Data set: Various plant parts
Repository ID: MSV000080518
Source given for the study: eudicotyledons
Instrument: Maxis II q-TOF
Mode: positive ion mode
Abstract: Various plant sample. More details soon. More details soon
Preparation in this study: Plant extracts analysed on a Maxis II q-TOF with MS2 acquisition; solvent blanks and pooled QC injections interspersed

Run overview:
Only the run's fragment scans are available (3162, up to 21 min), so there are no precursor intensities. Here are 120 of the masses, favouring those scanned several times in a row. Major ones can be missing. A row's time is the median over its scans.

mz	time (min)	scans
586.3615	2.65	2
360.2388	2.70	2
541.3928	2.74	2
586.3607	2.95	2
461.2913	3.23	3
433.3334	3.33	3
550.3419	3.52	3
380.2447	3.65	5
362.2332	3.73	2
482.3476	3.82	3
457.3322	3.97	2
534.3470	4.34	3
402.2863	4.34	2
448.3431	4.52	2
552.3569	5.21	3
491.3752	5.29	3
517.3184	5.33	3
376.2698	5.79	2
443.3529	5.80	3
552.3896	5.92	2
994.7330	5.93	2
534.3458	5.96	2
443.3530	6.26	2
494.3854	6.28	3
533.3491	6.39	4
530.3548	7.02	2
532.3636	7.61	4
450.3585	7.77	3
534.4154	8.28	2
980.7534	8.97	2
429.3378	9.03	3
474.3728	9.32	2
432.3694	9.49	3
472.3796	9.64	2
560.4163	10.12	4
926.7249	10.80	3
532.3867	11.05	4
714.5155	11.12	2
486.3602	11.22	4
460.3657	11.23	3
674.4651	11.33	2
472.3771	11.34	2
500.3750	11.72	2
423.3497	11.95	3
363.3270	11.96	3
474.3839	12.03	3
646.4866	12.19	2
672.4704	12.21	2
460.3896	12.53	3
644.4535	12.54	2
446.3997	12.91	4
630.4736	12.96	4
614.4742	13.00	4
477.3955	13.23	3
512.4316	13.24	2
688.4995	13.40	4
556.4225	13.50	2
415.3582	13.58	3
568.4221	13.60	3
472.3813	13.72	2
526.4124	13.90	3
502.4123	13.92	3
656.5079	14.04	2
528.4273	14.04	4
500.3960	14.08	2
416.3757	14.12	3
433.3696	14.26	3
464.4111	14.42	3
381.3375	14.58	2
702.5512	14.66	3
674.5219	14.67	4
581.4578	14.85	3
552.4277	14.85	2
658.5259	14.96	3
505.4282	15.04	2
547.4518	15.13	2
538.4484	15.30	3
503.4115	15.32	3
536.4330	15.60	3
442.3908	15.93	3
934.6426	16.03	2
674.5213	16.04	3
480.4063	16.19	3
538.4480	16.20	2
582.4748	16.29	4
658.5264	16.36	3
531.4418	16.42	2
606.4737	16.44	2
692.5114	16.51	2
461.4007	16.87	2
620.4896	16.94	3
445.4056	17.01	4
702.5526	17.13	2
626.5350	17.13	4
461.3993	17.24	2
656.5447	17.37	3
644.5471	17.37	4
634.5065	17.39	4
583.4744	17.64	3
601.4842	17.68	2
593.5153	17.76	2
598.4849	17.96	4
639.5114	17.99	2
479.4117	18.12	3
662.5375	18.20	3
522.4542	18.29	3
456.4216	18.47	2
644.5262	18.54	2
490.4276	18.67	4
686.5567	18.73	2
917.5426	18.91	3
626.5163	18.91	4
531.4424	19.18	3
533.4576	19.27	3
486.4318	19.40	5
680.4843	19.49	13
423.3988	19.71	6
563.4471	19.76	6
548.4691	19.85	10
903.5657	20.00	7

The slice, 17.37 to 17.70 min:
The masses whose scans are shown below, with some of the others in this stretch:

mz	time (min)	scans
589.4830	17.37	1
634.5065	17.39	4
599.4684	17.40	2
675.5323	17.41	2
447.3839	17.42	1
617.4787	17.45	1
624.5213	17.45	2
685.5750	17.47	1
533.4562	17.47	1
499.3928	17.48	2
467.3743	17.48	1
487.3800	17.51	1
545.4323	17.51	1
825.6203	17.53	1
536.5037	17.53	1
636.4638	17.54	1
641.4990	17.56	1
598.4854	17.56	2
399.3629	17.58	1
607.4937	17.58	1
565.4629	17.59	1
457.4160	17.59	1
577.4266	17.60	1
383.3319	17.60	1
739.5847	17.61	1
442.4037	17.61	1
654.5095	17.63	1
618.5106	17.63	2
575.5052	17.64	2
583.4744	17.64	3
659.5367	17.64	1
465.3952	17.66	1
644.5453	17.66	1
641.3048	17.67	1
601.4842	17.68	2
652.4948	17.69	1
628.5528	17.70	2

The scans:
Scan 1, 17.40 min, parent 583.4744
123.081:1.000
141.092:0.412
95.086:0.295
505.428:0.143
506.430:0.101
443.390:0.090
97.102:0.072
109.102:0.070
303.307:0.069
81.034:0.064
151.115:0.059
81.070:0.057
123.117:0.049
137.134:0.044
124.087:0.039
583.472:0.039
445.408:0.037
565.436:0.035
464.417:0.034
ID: Best ion formula, uncertain: C38H63O4+.
Fragment ions:
  m/z 583.472 C38H63O4+ precursor
  m/z 505.428 C32H57O4+
  m/z 443.390 C30H51O2+
  m/z 303.307 C22H39+
  m/z 141.092 C8H13O2+
  m/z 123.081 C8H11O+
  m/z 109.102 C8H13+
  m/z 97.102 C7H13+
  m/z 95.086 C7H11+
  m/z 81.070 C6H9+
  m/z 81.034 C5H5O+

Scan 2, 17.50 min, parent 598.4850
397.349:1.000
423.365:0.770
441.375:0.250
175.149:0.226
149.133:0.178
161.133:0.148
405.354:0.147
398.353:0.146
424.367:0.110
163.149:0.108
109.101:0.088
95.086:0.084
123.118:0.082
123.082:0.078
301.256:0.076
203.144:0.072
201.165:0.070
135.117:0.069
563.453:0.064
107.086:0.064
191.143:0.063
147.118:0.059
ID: Best ion formula, uncertain: C38H64NO4+.
Fragment ions:
  m/z 441.375 C30H49O2+
  m/z 423.365 C30H47O+
  m/z 405.354 C30H45+
  m/z 397.349 C28H45O+
  m/z 301.256 C21H33O+
  m/z 203.144 C14H19O+
  m/z 201.165 C15H21+
  m/z 191.143 C13H19O+
  m/z 123.082 C8H11O+
  m/z 109.101 C8H13+
  m/z 107.086 C8H11+
  m/z 95.086 C7H11+

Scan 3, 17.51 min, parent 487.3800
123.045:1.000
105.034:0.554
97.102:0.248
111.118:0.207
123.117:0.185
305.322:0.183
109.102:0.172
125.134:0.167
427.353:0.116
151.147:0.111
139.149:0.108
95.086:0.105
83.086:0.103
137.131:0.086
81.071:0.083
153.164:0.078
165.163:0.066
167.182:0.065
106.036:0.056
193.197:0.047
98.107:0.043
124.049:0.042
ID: Best ion formula, uncertain: C31H51O4+.
Fragment ions:
  m/z 305.322 C22H41+
  m/z 193.197 C14H25+
  m/z 153.164 C11H21+
  m/z 139.149 C10H19+
  m/z 123.045 C7H7O2+
  m/z 111.118 C8H15+
  m/z 109.102 C8H13+
  m/z 105.034 C7H5O+
  m/z 97.102 C7H13+
  m/z 95.086 C7H11+
  m/z 83.086 C6H11+
  m/z 81.071 C6H9+

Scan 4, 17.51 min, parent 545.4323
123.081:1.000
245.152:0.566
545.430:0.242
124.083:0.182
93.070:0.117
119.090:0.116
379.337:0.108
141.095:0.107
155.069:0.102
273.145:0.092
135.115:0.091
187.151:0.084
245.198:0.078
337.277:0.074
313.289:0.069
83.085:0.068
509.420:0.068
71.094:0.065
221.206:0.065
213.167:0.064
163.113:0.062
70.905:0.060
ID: Best ion formula, uncertain: C33H57N2O4+.
Fragment ions:
  m/z 545.430 C33H57N2O4+ precursor
  m/z 379.337 C28H43+
  m/z 313.289 C23H37+
  m/z 163.113 C11H15O+
  m/z 123.081 C8H11O+
  m/z 93.070 C7H9+
  m/z 83.085 C6H11+

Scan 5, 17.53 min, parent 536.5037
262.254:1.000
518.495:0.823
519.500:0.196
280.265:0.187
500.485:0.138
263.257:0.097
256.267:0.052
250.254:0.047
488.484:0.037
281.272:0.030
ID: Ion C34H66NO3+, likely [M+H]+ of C34H65NO3; structure open.
Fragment ions:
  m/z 518.495 C34H64NO2+
  m/z 500.485 C34H62NO+
  m/z 280.265 C18H34NO+
  m/z 262.254 C18H32N+
  m/z 250.254 C17H32N+

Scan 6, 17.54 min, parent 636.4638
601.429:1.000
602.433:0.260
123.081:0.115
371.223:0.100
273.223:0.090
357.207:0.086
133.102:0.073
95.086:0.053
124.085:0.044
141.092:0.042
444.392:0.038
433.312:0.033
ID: Ion C40H62NO5+, likely [M+NH4]+ of C40H58O5; structure open.
Fragment ions:
  m/z 601.429 C40H57O4+
  m/z 371.223 C23H31O4+
  m/z 357.207 C22H29O4+
  m/z 273.223 C19H29O+
  m/z 141.092 C8H13O2+
  m/z 123.081 C8H11O+
  m/z 95.086 C7H11+

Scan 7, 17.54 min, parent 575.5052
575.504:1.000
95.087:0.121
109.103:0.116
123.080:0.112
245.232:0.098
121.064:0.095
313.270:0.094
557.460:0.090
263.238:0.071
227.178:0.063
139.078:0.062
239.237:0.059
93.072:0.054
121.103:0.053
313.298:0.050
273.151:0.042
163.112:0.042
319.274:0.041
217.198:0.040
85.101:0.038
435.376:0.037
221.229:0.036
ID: Best ion formula, uncertain: C37H67O4+. This scan alone may not settle the call.

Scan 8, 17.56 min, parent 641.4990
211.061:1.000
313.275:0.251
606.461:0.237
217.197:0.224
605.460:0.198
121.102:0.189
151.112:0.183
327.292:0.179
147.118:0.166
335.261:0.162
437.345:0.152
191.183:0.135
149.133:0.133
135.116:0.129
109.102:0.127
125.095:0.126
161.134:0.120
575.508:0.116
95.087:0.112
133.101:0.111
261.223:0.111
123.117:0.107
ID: Best ion formula, uncertain: C37H69O8+.
Fragment ions:
  m/z 335.261 C21H35O3+
  m/z 327.292 C20H39O3+
  m/z 313.275 C19H37O3+
  m/z 261.223 C18H29O+
  m/z 217.197 C16H25+
  m/z 211.061 C10H11O5+
  m/z 151.112 C10H15O+
  m/z 109.102 C8H13+
  m/z 95.087 C7H11+

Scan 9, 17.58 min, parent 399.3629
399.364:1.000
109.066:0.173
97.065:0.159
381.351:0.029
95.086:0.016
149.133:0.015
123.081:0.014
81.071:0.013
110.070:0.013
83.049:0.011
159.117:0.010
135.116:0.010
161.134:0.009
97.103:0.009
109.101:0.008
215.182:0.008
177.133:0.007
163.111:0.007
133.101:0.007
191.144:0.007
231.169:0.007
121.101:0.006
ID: Tentatively campest-4-en-3-one, CC(C)C(C)CCC(C)C1CCC2C3CCC4=CC(=O)CCC4(C)C3CCC12C (C28H46O, [M+H]+). Likely class: Steroids and steroid derivatives.
Fragment ions:
  m/z 399.364 C28H47O+ precursor
  m/z 381.351 C28H45+
  m/z 191.144 C13H19O+
  m/z 163.111 C11H15O+
  m/z 123.081 C8H11O+
  m/z 109.101 C8H13+
  m/z 109.066 C7H9O+
  m/z 97.103 C7H13+
  m/z 97.065 C6H9O+
  m/z 95.086 C7H11+
  m/z 83.049 C5H7O+
  m/z 81.071 C6H9+
Possible structures for C28H46O [M+H]+ (probability):
  campest-4-en-3-one, CC(C)C(C)CCC(C)C1CCC2C3CCC4=CC(=O)CCC4(C)C3CCC12C 59%
  CCC(C)CCCC(C)C1CCC2C3CCC4=CC(=O)CCC4(C)C3CCC12C 3%
  none of these 38%

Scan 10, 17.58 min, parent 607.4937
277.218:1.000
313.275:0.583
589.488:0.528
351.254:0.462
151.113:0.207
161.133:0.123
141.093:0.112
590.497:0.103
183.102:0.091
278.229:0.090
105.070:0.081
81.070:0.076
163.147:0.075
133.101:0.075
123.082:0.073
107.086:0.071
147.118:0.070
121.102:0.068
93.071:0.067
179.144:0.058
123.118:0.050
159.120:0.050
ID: Best ion formula, uncertain: C37H67O6+.
Fragment ions:
  m/z 590.497 C37H66O5+•
  m/z 589.488 C37H65O5+
  m/z 351.254 C21H35O4+
  m/z 313.275 C19H37O3+
  m/z 277.218 C18H29O2+
  m/z 183.102 C10H15O3+
  m/z 179.144 C12H19O+
  m/z 151.113 C10H15O+
  m/z 107.086 C8H11+
  m/z 105.070 C8H9+
  m/z 93.071 C7H9+
  m/z 81.070 C6H9+

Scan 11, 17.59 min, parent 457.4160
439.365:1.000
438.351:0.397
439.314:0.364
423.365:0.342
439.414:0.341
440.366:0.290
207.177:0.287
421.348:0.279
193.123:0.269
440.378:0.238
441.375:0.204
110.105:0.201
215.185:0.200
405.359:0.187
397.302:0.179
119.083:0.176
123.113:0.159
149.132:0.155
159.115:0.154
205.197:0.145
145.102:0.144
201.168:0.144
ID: Best ion formula, uncertain: C30H53N2O+. Some main peaks are unassigned, so the spectrum may be mixed.

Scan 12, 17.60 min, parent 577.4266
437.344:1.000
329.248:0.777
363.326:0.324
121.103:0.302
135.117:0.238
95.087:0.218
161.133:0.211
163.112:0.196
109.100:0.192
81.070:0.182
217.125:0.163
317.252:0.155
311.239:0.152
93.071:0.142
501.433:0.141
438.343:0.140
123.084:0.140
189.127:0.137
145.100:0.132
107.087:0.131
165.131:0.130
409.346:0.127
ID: By mass alone: 93.071 C7H9+, 81.070 C6H9+. No formula scored well. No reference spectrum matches.

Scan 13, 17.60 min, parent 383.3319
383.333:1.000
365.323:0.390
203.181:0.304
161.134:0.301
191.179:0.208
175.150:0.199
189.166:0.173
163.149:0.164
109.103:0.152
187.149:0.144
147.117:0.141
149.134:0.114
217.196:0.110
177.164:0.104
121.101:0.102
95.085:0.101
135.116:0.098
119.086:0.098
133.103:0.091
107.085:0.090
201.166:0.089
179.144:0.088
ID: Ion formula C27H43O+; adduct and structure open. May be an in-source fragment.
Fragment ions:
  m/z 383.333 C27H43O+ precursor
  m/z 365.323 C27H41+
  m/z 217.196 C16H25+
  m/z 203.181 C15H23+
  m/z 201.166 C15H21+
  m/z 191.179 C14H23+
  m/z 189.166 C14H21+
  m/z 187.149 C14H19+
  m/z 179.144 C12H19O+
  m/z 177.164 C13H21+
  m/z 119.086 C9H11+
  m/z 107.085 C8H11+
  m/z 95.085 C7H11+

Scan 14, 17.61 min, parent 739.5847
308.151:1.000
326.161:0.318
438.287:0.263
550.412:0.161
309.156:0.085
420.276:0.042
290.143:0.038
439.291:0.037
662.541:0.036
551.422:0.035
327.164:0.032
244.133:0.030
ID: Ranked ion formulas (unconfirmed): C42H79N2O8+ 0.31. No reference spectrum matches.

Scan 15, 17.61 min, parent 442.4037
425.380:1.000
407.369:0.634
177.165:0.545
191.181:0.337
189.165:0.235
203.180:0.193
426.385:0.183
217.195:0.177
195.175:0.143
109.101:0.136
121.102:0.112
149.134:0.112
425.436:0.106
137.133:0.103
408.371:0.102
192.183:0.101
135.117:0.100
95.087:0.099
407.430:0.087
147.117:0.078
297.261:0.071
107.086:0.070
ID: Ion C30H52NO+, likely [M+NH4]+ of C30H48O; structure open. This scan alone may not settle the call.
Fragment ions:
  m/z 425.380 C30H49O+
  m/z 407.369 C30H47+
  m/z 217.195 C16H25+
  m/z 203.180 C15H23+
  m/z 195.175 C13H23O+
  m/z 191.181 C14H23+
  m/z 189.165 C14H21+
  m/z 177.165 C13H21+
  m/z 137.133 C10H17+
  m/z 109.101 C8H13+
  m/z 107.086 C8H11+
  m/z 95.087 C7H11+

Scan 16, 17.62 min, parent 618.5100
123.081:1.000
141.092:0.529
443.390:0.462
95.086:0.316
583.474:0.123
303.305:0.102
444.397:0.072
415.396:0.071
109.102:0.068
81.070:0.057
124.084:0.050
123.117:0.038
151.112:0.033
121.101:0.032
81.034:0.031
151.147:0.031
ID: Ion C38H68NO5+, likely [M+NH4]+ of C38H64O5; structure open.
Fragment ions:
  m/z 583.474 C38H63O4+
  m/z 443.390 C30H51O2+
  m/z 415.396 C29H51O+
  m/z 303.305 C22H39+
  m/z 141.092 C8H13O2+
  m/z 123.081 C8H11O+
  m/z 109.102 C8H13+
  m/z 95.086 C7H11+
  m/z 81.070 C6H9+

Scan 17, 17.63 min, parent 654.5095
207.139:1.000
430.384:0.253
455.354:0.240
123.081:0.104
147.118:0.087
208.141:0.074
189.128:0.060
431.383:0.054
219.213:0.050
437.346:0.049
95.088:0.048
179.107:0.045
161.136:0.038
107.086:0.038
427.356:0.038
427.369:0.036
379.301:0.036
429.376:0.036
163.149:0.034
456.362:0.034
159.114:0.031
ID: Best ion formula, uncertain: C41H68NO5+.
Fragment ions:
  m/z 455.354 C30H47O3+
  m/z 430.384 C29H50O2+•
  m/z 207.139 C13H19O2+
  m/z 189.128 C13H17O+
  m/z 179.107 C11H15O2+
  m/z 123.081 C8H11O+
Possible structures for C41H64O5 [M+NH4]+ (probability):
  CC(C)CCCC(C)C1CCC2C3CC=C4CC(OC(=O)OC5CCC6(C)CC7C=CC6(OO7)C5(C)C)CCC4(C)C3CCC12C 38%
  none of these 62%

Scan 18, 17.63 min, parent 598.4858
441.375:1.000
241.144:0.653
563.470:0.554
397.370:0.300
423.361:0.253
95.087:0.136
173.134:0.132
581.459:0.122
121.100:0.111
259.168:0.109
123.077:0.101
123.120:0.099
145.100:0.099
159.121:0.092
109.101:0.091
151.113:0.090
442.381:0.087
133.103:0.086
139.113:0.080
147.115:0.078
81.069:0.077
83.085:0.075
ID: Best ion formula, uncertain: C38H64NO4+.
Fragment ions:
  m/z 581.459 C38H61O4+
  m/z 563.470 C38H61NO2+•
  m/z 441.375 C30H49O2+
  m/z 423.361 C30H47O+
  m/z 397.370 C25H49O3+
  m/z 241.144 C13H21O4+
  m/z 173.134 C13H17+
  m/z 151.113 C10H15O+
  m/z 139.113 C9H15O+
  m/z 109.101 C8H13+
  m/z 83.085 C6H11+
  m/z 81.069 C6H9+

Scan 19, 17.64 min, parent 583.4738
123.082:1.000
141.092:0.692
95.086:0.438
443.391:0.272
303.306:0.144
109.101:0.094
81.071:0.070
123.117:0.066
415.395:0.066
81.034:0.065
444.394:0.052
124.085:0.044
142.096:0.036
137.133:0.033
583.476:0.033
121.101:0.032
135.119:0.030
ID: Elutes with scan 16, and together they fit one molecule, C38H64O5, as [M+NH4]+ there and [M+H-H2O]+ here. The ion is then C38H63O4+.
Fragment ions:
  m/z 583.476 C38H63O4+ precursor
  m/z 443.391 C30H51O2+
  m/z 415.395 C29H51O+
  m/z 303.306 C22H39+
  m/z 141.092 C8H13O2+
  m/z 123.082 C8H11O+
  m/z 109.101 C8H13+
  m/z 95.086 C7H11+
  m/z 81.071 C6H9+
  m/z 81.034 C5H5O+

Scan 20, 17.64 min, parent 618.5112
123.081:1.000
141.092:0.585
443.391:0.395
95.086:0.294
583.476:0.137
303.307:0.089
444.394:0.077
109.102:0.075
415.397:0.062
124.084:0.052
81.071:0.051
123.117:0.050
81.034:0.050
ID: Ion C38H68NO5+, likely [M+NH4]+ of C38H64O5; structure open.
Fragment ions:
  m/z 583.476 C38H63O4+
  m/z 443.391 C30H51O2+
  m/z 415.397 C29H51O+
  m/z 303.307 C22H39+
  m/z 141.092 C8H13O2+
  m/z 123.081 C8H11O+
  m/z 109.102 C8H13+
  m/z 95.086 C7H11+
  m/z 81.071 C6H9+
  m/z 81.034 C5H5O+

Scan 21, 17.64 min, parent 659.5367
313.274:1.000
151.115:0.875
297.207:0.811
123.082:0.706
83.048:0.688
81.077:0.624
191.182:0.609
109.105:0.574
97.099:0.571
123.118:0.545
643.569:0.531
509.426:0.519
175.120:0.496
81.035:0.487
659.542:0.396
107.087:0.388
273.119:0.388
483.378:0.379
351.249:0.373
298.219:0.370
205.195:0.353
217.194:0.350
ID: Best ion formula, uncertain: C40H71N2O5+. Another ion of the same compound would help confirm this.

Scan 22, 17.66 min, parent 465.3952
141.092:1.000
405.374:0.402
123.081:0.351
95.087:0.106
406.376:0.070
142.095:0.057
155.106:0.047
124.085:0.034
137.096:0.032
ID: Best ion formula, uncertain: C29H53O4+.
Fragment ions:
  m/z 405.374 C27H49O2+
  m/z 155.106 C9H15O2+
  m/z 141.092 C8H13O2+
  m/z 123.081 C8H11O+
  m/z 95.087 C7H11+
Possible structures for C29H52O4 [M+H]+ (probability):
  CCCCC1CCC(C(CCC(C)CC(C)(C)C)OC(=O)C2CCCC(C)C2C(=O)O)CC1 13%
  CC(CCC(OC(=O)C1CCCC(C)C1C(=O)O)C1CCC(C(C)(C)C)CC1)CC(C)(C)C 8%
  CC1CCC(C(=O)OC(CCC(C)CC(C)(C)C)C2CCC(C(C)(C)C)CC2)C(C(=O)O)C1 8%
  CCCCC1CCC(C(CCC(C)CC(C)(C)C)OC(=O)C2CCC(C)CC2C(=O)O)CC1 7%
  2,3,6-tris(cyclohexylmethoxymethyl)oxane, C1CCC(COCC2CCC(COCC3CCCCC3)C(COCC3CCCCC3)O2)CC1 4%
  none of these 60%

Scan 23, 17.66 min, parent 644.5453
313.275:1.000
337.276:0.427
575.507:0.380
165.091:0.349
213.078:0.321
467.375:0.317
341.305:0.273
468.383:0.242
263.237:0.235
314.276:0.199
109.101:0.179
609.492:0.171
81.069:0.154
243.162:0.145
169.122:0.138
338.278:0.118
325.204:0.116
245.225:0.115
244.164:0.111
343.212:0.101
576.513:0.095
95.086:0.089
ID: Best ion formula, uncertain: C37H74NO7+.
Fragment ions:
  m/z 343.212 C18H31O6+
  m/z 341.305 C21H41O3+
  m/z 337.276 C21H37O3+
  m/z 325.204 C18H29O5+
  m/z 313.275 C19H37O3+
  m/z 263.237 C18H31O+
  m/z 243.162 C16H21NO+•
  m/z 213.078 C10H13O5+
  m/z 169.122 C10H17O2+
  m/z 165.091 C10H13O2+
  m/z 109.101 C8H13+
  m/z 95.086 C7H11+

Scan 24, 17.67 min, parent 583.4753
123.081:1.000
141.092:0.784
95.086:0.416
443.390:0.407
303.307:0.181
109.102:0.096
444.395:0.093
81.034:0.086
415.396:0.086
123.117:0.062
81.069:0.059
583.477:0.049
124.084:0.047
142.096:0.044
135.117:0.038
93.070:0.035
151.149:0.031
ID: Appears at about the same time as scan 16, and the two masses fit one molecule, C38H64O5, as [M+NH4]+ there and [M+H-H2O]+ here. So this ion is probably C38H63O4+.
Fragment ions:
  m/z 583.477 C38H63O4+ precursor
  m/z 443.390 C30H51O2+
  m/z 415.396 C29H51O+
  m/z 303.307 C22H39+
  m/z 141.092 C8H13O2+
  m/z 123.081 C8H11O+
  m/z 109.102 C8H13+
  m/z 95.086 C7H11+
  m/z 81.069 C6H9+
  m/z 81.034 C5H5O+

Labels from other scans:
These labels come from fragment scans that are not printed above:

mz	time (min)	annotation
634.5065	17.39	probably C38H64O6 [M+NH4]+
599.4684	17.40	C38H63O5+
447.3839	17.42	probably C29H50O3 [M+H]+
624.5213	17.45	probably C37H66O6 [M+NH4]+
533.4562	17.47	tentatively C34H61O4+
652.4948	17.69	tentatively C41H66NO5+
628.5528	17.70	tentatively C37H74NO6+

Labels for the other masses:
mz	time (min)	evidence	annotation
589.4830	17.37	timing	probably [M+H-H2O]+ of the molecule that gives 624.5213 (C37H66O6)
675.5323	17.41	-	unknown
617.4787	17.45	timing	probably [M+H]+ of the molecule that gives 634.5065 (C38H64O6)
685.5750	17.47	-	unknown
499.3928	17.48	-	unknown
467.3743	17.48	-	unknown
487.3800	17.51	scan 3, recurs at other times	tentatively C31H51O4+ (perhaps background, or a peak's tail)
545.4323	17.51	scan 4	tentatively C33H57N2O4+
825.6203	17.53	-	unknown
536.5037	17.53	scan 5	probably C34H65NO3 [M+H]+
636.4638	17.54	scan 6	probably C40H58O5 [M+NH4]+
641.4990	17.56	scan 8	tentatively C37H69O8+
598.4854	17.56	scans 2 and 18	tentatively C38H64NO4+
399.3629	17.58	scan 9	tentatively campest-4-en-3-one, C28H46O [M+H]+
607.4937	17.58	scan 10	tentatively C37H67O6+
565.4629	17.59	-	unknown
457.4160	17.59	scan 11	tentatively C30H53N2O+ (the spectrum may be mixed)
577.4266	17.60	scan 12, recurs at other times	unknown (perhaps background, or a peak's tail)
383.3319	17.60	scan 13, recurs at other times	C27H43O+ (perhaps background, or a peak's tail)
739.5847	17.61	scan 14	unknown
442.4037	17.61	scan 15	probably C30H48O [M+NH4]+
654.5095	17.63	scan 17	tentatively C41H68NO5+
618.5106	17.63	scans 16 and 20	probably C38H64O5 [M+NH4]+
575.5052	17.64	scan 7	tentatively C37H67O4+
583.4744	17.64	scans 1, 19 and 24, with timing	probably [M+H-H2O]+ of the molecule that gives 618.5106 (C38H64O5)
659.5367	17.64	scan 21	tentatively C40H71N2O5+
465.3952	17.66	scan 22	tentatively C29H53O4+
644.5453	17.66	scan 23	tentatively C37H74NO7+
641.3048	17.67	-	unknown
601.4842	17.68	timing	probably [M+H]+ of the molecule that gives 618.5106 (C38H64O5)

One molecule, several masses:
- At 17.39 min, 2 masses probably come from one molecule, C38H64O6: 634.5065 [M+NH4]+ and 617.4787 [M+H]+.
- At 17.45 min, 2 masses probably come from one molecule, C37H66O6: 624.5213 [M+NH4]+ and 589.4830 [M+H-H2O]+.
- At 17.63 min, 3 masses probably come from one molecule, C38H64O5: 618.5106 [M+NH4]+, 601.4842 [M+H]+ and 583.4744 [M+H-H2O]+.